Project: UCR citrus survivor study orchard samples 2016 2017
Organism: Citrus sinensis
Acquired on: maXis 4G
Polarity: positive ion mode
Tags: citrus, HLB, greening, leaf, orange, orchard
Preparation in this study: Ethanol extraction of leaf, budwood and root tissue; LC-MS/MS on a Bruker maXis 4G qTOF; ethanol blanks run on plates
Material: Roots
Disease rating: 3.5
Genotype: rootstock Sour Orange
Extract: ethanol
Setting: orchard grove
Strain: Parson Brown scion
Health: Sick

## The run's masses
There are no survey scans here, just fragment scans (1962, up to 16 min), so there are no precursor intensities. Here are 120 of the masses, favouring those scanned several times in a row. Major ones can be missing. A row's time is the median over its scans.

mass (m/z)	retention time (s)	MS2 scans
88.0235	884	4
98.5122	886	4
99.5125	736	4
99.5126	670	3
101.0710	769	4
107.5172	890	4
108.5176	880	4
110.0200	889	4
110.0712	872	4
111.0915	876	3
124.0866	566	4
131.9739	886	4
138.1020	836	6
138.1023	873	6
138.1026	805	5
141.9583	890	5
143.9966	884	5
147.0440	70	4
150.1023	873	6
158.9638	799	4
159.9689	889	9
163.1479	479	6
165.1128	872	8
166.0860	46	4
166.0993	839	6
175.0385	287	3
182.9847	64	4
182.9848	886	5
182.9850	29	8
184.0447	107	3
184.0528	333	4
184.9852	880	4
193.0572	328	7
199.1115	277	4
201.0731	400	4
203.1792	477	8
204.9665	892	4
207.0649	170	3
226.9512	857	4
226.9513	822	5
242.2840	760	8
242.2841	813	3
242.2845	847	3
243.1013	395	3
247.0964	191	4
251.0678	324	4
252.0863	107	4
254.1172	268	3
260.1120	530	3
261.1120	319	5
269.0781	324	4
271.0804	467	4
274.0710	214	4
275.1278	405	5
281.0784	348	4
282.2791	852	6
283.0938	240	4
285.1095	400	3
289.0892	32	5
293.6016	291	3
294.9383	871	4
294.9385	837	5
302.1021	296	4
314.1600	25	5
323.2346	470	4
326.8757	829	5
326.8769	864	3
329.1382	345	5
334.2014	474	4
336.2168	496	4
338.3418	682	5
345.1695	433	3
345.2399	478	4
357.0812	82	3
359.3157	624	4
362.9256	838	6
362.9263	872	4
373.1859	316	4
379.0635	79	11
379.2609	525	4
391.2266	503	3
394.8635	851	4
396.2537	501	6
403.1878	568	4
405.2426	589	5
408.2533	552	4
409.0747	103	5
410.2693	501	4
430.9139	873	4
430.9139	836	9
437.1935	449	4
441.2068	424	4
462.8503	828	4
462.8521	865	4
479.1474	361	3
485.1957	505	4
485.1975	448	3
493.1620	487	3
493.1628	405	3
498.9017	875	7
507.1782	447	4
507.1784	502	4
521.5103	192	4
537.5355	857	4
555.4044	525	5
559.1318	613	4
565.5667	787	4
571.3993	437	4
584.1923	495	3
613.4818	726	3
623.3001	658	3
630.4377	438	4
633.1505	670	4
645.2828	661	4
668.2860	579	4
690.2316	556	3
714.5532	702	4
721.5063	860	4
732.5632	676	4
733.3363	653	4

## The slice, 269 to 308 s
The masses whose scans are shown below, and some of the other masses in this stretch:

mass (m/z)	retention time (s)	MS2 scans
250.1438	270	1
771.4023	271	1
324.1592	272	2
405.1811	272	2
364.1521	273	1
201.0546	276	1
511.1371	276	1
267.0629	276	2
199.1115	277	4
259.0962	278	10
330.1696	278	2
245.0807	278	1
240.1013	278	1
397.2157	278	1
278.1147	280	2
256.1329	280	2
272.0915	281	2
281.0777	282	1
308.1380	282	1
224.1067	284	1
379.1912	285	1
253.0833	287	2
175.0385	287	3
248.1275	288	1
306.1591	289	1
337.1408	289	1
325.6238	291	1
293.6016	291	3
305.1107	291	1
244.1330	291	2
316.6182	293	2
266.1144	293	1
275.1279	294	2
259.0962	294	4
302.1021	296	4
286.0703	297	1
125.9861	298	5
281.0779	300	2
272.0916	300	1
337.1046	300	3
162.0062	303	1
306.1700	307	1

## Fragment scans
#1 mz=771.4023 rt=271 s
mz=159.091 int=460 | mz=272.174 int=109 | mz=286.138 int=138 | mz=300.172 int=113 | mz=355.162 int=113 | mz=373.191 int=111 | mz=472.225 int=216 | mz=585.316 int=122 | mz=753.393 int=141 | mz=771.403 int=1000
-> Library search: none. No formula scored well. Neutral losses: H2O to 753.393.

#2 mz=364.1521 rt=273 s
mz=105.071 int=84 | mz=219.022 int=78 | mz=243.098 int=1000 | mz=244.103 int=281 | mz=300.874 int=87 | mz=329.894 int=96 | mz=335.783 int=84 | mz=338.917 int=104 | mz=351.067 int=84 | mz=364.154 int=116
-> Ion formula probably C20H23NNaO4+. This scan alone may not settle the call. Estimated probability 0.72.
Peak formulas, by exact mass:
m/z 105.071 C8H9+
m/z 243.098 C13H16NaO3+
m/z 364.154 C20H23NNaO4+ precursor

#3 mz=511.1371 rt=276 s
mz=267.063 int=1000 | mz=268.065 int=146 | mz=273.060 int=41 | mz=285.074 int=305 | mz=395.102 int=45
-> Ion formula probably C28H24NaO8+. Estimated probability 0.67.

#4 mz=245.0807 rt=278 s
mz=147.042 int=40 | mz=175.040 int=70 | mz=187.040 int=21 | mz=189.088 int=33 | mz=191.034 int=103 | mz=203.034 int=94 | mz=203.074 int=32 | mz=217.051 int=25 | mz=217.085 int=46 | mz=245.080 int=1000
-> Composition C14H13O4+; not identified further. This scan alone may not settle the call. Estimated probability 0.94.
Structure candidates for C14H12O4 [M+H]+, most likely first:
5-hydroxyseselin, CC1(C)C=Cc2c(cc(O)c3ccc(=O)oc23)O1, p=4%
Dihydrocyperaquinone, CC(C)=C1CC2=C(O1)C(=O)c1occ(C)c1C2=O, p=4%
3-hydroxy-8,8-dimethylpyrano[2,3-f]chromen-2-one, CC1(C)C=Cc2c(ccc3cc(O)c(=O)oc23)O1, p=3%
C=C(C)C1Cc2c(c(O)cc3ccc(=O)oc23)O1, p=3%
C=C(C)C1Cc2c(cc3oc(=O)ccc3c2O)O1, p=3%
other, p=83%
Peak formulas, by exact mass:
m/z 175.040 C10H7O3+ (loss of C4H6O)
m/z 187.040 C11H7O3+ (loss of C3H6O)
m/z 191.034 C10H7O4+ (loss of C4H6)
m/z 203.034 C11H7O4+ (loss of C3H6)
m/z 217.085 C13H13O3+ (loss of CO)
m/z 245.080 C14H13O4+ precursor

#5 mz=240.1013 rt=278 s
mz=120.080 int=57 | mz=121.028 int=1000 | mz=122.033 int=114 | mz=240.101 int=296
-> Ion formula probably C15H14NO2+. This scan alone may not settle the call. Estimated probability 0.75.
Peak formulas, by exact mass:
m/z 120.080 C8H10N+
m/z 121.028 C7H5O2+
m/z 240.101 C15H14NO2+ precursor

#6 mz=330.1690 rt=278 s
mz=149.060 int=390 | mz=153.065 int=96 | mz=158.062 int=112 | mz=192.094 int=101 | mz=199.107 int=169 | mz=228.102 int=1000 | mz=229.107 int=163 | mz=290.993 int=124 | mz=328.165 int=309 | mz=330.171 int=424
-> Ion formula probably C19H24NO4+. Estimated probability 0.59.
Peak formulas, by exact mass:
m/z 149.060 C9H9O2+
m/z 228.102 C14H14NO2+
m/z 330.171 C19H24NO4+ precursor

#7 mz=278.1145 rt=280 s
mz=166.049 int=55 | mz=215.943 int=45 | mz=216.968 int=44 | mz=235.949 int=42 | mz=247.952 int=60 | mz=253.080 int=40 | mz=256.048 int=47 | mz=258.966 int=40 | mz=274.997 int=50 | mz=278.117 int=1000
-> Ion formula probably C16H17NNaO2+. This ion alone may not settle the call.

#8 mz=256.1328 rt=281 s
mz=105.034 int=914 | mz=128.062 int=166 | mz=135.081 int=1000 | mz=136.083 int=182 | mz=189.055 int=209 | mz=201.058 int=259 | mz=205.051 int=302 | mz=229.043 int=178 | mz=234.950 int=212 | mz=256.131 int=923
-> C16H18NO2+; most likely C16H17NO2 as [M+H]+. No structure assigned.

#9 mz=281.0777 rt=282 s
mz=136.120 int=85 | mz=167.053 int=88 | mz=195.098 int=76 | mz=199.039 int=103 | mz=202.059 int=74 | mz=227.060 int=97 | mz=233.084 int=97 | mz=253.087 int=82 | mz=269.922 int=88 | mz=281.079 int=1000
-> Composition C15H14NaO4+; not identified further. This ion alone may not settle the call.

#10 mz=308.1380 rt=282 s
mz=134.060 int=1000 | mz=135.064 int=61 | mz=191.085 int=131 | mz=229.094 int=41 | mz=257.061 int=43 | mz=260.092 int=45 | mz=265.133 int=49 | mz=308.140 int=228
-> Tentatively Anitrazafen, COc1ccc(-c2nnc(C)nc2-c2ccc(OC)cc2)cc1 (C18H17N3O2, [M+H]+). Estimated probability 0.62.
Structure candidates for C18H17N3O2 [M+H]+, most likely first:
Anitrazafen, COc1ccc(-c2nnc(C)nc2-c2ccc(OC)cc2)cc1, p=62%
other, p=38%
Peak formulas, by exact mass:
m/z 134.060 C8H8NO+
m/z 191.085 C15H11+
m/z 265.133 C17H17N2O+ (loss of HNCO)
m/z 308.140 C18H18N3O2+ precursor

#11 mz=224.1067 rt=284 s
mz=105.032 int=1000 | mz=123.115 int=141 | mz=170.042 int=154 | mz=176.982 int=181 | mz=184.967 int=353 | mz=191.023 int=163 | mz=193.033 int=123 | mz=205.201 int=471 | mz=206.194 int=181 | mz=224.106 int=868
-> Composition C15H14NO+; not identified further. This scan alone may not settle the call. Some main peaks are unassigned, so the spectrum may be mixed.

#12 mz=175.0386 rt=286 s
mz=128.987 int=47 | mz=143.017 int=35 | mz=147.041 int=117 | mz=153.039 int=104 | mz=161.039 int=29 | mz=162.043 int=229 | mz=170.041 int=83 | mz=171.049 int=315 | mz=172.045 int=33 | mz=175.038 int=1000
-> Composition C10H7O3+; not identified further. This scan alone may not settle the call.

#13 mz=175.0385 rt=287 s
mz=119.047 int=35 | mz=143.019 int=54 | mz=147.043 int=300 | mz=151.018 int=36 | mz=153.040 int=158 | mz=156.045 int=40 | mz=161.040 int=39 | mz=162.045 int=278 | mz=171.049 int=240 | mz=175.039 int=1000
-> Composition C10H7O3+; not identified further. This scan alone may not settle the call.

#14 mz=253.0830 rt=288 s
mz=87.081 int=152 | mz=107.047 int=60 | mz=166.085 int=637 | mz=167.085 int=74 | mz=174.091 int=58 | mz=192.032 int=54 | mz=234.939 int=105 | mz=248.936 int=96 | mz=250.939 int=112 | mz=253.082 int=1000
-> Ion formula probably C14H14NaO3+. This ion alone may not settle the call.

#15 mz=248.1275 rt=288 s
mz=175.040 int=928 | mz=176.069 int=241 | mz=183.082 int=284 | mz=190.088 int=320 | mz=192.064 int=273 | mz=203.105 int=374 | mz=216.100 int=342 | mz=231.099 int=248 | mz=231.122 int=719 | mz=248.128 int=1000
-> Ion formula probably C14H18NO3+.

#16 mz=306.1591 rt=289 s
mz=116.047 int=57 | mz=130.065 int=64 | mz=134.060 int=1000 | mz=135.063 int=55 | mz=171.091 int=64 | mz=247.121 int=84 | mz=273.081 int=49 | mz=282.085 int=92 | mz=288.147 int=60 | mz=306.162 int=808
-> C19H20N3O+; most likely C19H19N3O as [M+H]+. No structure assigned. This scan alone may not settle the call. Estimated probability 0.74.
Peak formulas, by exact mass:
m/z 130.065 C9H8N+
m/z 134.060 C8H8NO+
m/z 171.091 C11H11N2+
m/z 247.121 C17H15N2+ (loss of C2H5NO)
m/z 288.147 C19H18N3+ (loss of H2O)
m/z 306.162 C19H20N3O+ precursor

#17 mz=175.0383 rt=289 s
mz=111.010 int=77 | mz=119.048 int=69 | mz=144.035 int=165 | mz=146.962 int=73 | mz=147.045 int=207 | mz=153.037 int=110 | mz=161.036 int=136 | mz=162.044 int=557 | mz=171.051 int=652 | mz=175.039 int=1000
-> Composition C10H7O3+; not identified further. This scan alone may not settle the call. Some main peaks are unassigned, so the spectrum may be mixed.

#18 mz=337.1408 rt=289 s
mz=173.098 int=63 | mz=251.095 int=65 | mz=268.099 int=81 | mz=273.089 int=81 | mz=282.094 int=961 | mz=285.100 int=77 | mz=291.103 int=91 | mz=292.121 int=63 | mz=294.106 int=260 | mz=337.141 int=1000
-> Composition C19H22NaO4+; not identified further. This ion alone may not settle the call.

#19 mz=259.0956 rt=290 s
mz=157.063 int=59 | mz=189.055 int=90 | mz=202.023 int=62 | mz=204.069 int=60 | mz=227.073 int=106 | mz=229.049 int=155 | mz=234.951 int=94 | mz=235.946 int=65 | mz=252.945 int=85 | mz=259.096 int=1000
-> Ion formula probably C15H15O4+.

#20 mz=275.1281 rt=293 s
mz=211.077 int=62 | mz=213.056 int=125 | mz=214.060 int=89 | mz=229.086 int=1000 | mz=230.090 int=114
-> Ion formula probably C16H19O4+. This scan alone may not settle the call. Estimated probability 0.80.
Peak formulas, by exact mass:
m/z 213.056 C13H9O3+
m/z 229.086 C14H13O3+ (loss of C2H6O)

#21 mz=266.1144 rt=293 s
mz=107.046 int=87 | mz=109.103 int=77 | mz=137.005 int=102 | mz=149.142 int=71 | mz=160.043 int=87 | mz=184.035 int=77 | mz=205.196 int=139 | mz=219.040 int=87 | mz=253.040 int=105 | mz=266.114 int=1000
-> Composition C15H17NNaO2+; not identified further. This ion alone may not settle the call.

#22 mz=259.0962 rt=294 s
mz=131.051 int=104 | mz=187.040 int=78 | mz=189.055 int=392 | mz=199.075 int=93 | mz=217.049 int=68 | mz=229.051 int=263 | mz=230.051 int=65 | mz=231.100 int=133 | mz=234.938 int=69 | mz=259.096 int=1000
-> C15H15O4+; most likely C15H14O4 as [M+H]+. No structure assigned. Estimated probability 0.79.
Peak formulas, by exact mass:
m/z 187.040 C11H7O3+ (loss of C4H8O)
m/z 189.055 C11H9O3+ (loss of C4H6O)
m/z 199.075 C13H11O2+ (loss of C2H4O2)
m/z 217.049 C12H9O4+ (loss of C3H6)
m/z 229.051 C13H9O4+ (loss of C2H6)
m/z 231.100 C14H15O3+ (loss of CO)
m/z 259.096 C15H15O4+ precursor

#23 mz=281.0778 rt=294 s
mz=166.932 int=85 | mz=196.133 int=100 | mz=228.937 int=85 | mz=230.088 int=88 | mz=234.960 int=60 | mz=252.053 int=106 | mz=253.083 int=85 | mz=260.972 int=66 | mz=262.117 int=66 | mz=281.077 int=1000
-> Composition C15H14NaO4+; not identified further. This ion alone may not settle the call.

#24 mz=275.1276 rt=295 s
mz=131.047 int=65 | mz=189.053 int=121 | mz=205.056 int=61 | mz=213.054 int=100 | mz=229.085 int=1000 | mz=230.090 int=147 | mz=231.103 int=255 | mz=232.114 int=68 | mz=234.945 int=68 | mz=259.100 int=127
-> C16H19O4+; most likely C16H18O4 as [M+H]+. No structure assigned. Estimated probability 0.78.
Peak formulas, by exact mass:
m/z 213.054 C13H9O3+
m/z 229.085 C14H13O3+ (loss of C2H6O)
m/z 231.103 C14H15O3+ (loss of C2H4O)

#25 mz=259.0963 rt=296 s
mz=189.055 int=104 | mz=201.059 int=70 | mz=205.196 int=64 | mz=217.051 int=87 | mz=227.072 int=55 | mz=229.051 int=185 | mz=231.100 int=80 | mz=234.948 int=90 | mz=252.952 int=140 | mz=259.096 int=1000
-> Composition C15H15O4+; not identified further.

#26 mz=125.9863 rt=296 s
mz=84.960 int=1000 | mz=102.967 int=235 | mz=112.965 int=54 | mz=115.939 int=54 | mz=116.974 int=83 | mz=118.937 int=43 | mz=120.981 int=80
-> Probably not a sample metabolite as such: calcium adduct ion, CaC3H4NO2+. Estimated probability 0.65.

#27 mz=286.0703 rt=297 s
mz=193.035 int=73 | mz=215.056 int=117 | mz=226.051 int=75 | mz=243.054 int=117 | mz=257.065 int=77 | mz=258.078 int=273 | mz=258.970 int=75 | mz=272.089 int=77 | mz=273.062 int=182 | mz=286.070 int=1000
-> Ion formula probably C15H12NO5+.

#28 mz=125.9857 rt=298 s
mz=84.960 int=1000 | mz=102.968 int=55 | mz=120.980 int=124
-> Probably not a sample metabolite as such: calcium adduct ion, CaC3H4NO2+. Estimated probability 0.89.

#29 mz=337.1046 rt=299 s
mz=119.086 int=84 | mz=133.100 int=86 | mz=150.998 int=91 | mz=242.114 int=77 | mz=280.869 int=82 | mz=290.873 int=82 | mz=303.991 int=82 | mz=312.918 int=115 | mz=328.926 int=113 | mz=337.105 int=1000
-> Composition C18H18NaO5+; not identified further. This ion alone may not settle the call.

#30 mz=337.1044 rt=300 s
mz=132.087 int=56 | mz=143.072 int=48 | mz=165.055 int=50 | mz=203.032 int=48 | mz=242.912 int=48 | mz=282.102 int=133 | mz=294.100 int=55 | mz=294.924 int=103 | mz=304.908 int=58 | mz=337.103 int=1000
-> Ion formula probably C18H18NaO5+. This ion alone may not settle the call.

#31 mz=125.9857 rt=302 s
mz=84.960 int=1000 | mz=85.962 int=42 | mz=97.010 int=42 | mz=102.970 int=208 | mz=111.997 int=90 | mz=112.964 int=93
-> Probably not a sample metabolite as such: calcium adduct ion, CaC3H4NO2+. Estimated probability 0.85.

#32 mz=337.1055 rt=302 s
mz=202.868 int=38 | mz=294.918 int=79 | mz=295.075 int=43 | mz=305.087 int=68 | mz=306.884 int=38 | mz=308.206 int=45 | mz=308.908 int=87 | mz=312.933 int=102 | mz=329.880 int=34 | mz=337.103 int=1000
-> Ion formula probably C18H18NaO5+. This ion alone may not settle the call.

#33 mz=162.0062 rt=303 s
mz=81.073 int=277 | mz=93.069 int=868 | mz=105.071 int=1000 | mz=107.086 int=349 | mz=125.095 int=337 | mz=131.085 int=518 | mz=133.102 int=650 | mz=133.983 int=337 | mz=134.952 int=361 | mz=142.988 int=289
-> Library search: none. No formula scored well.

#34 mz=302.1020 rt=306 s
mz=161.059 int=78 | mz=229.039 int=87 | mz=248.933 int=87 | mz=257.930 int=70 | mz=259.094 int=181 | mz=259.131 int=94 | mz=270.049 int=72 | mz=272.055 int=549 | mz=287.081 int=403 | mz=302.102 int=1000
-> Ion formula probably C16H16NO5+.

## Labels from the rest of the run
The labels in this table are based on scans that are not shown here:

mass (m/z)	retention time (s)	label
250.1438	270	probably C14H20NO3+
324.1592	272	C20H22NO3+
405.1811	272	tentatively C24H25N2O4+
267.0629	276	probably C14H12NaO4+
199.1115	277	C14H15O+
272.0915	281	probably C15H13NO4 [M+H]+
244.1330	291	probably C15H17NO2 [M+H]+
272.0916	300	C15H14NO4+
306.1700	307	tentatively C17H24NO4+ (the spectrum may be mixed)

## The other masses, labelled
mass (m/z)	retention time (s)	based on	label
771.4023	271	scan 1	unlabelled
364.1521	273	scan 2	tentatively C20H23NNaO4+
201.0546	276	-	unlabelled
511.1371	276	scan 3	tentatively C28H24NaO8+
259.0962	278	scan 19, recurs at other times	tentatively C15H15O4+ (perhaps background, or a peak's tail)
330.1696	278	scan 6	tentatively C19H24NO4+
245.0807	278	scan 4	probably C14H13O4+
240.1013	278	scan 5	tentatively C15H14NO2+
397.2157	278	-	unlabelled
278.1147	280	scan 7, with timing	probably [M+Na]+ of the molecule that gives 256.1329 (C16H17NO2)
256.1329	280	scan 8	probably C16H17NO2 [M+H]+
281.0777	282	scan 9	probably C15H14NaO4+
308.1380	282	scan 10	tentatively Anitrazafen, C18H17N3O2 [M+H]+
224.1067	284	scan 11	probably C15H14NO+ (the spectrum may be mixed)
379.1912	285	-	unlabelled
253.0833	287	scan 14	tentatively C14H14NaO3+
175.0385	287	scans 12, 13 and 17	probably C10H7O3+
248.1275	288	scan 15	tentatively C14H18NO3+
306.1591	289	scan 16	probably C19H19N3O [M+H]+
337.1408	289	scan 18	probably C19H22NaO4+
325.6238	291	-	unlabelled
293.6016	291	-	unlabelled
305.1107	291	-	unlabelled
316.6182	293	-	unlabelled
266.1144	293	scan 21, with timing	probably [M+Na]+ of the molecule that gives 244.1330 (C15H17NO2)
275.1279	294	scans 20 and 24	probably C16H18O4 [M+H]+
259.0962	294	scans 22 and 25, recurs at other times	probably C15H14O4 [M+H]+ (perhaps background, or a peak's tail)
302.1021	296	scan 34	tentatively C16H16NO5+
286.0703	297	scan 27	tentatively C15H12NO5+
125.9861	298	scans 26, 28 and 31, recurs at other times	probably a calcium adduct ion (perhaps background, or a peak's tail)
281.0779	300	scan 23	probably C15H14NaO4+
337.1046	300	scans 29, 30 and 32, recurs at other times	probably C18H18NaO5+ (perhaps background, or a peak's tail)
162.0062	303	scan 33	unlabelled

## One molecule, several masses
- At 280 s, 2 masses probably come from one molecule, C16H17NO2: 256.1329 [M+H]+ and 278.1147 [M+Na]+.
- At 291 s, 2 masses probably come from one molecule, C15H17NO2: 244.1330 [M+H]+ and 266.1144 [M+Na]+.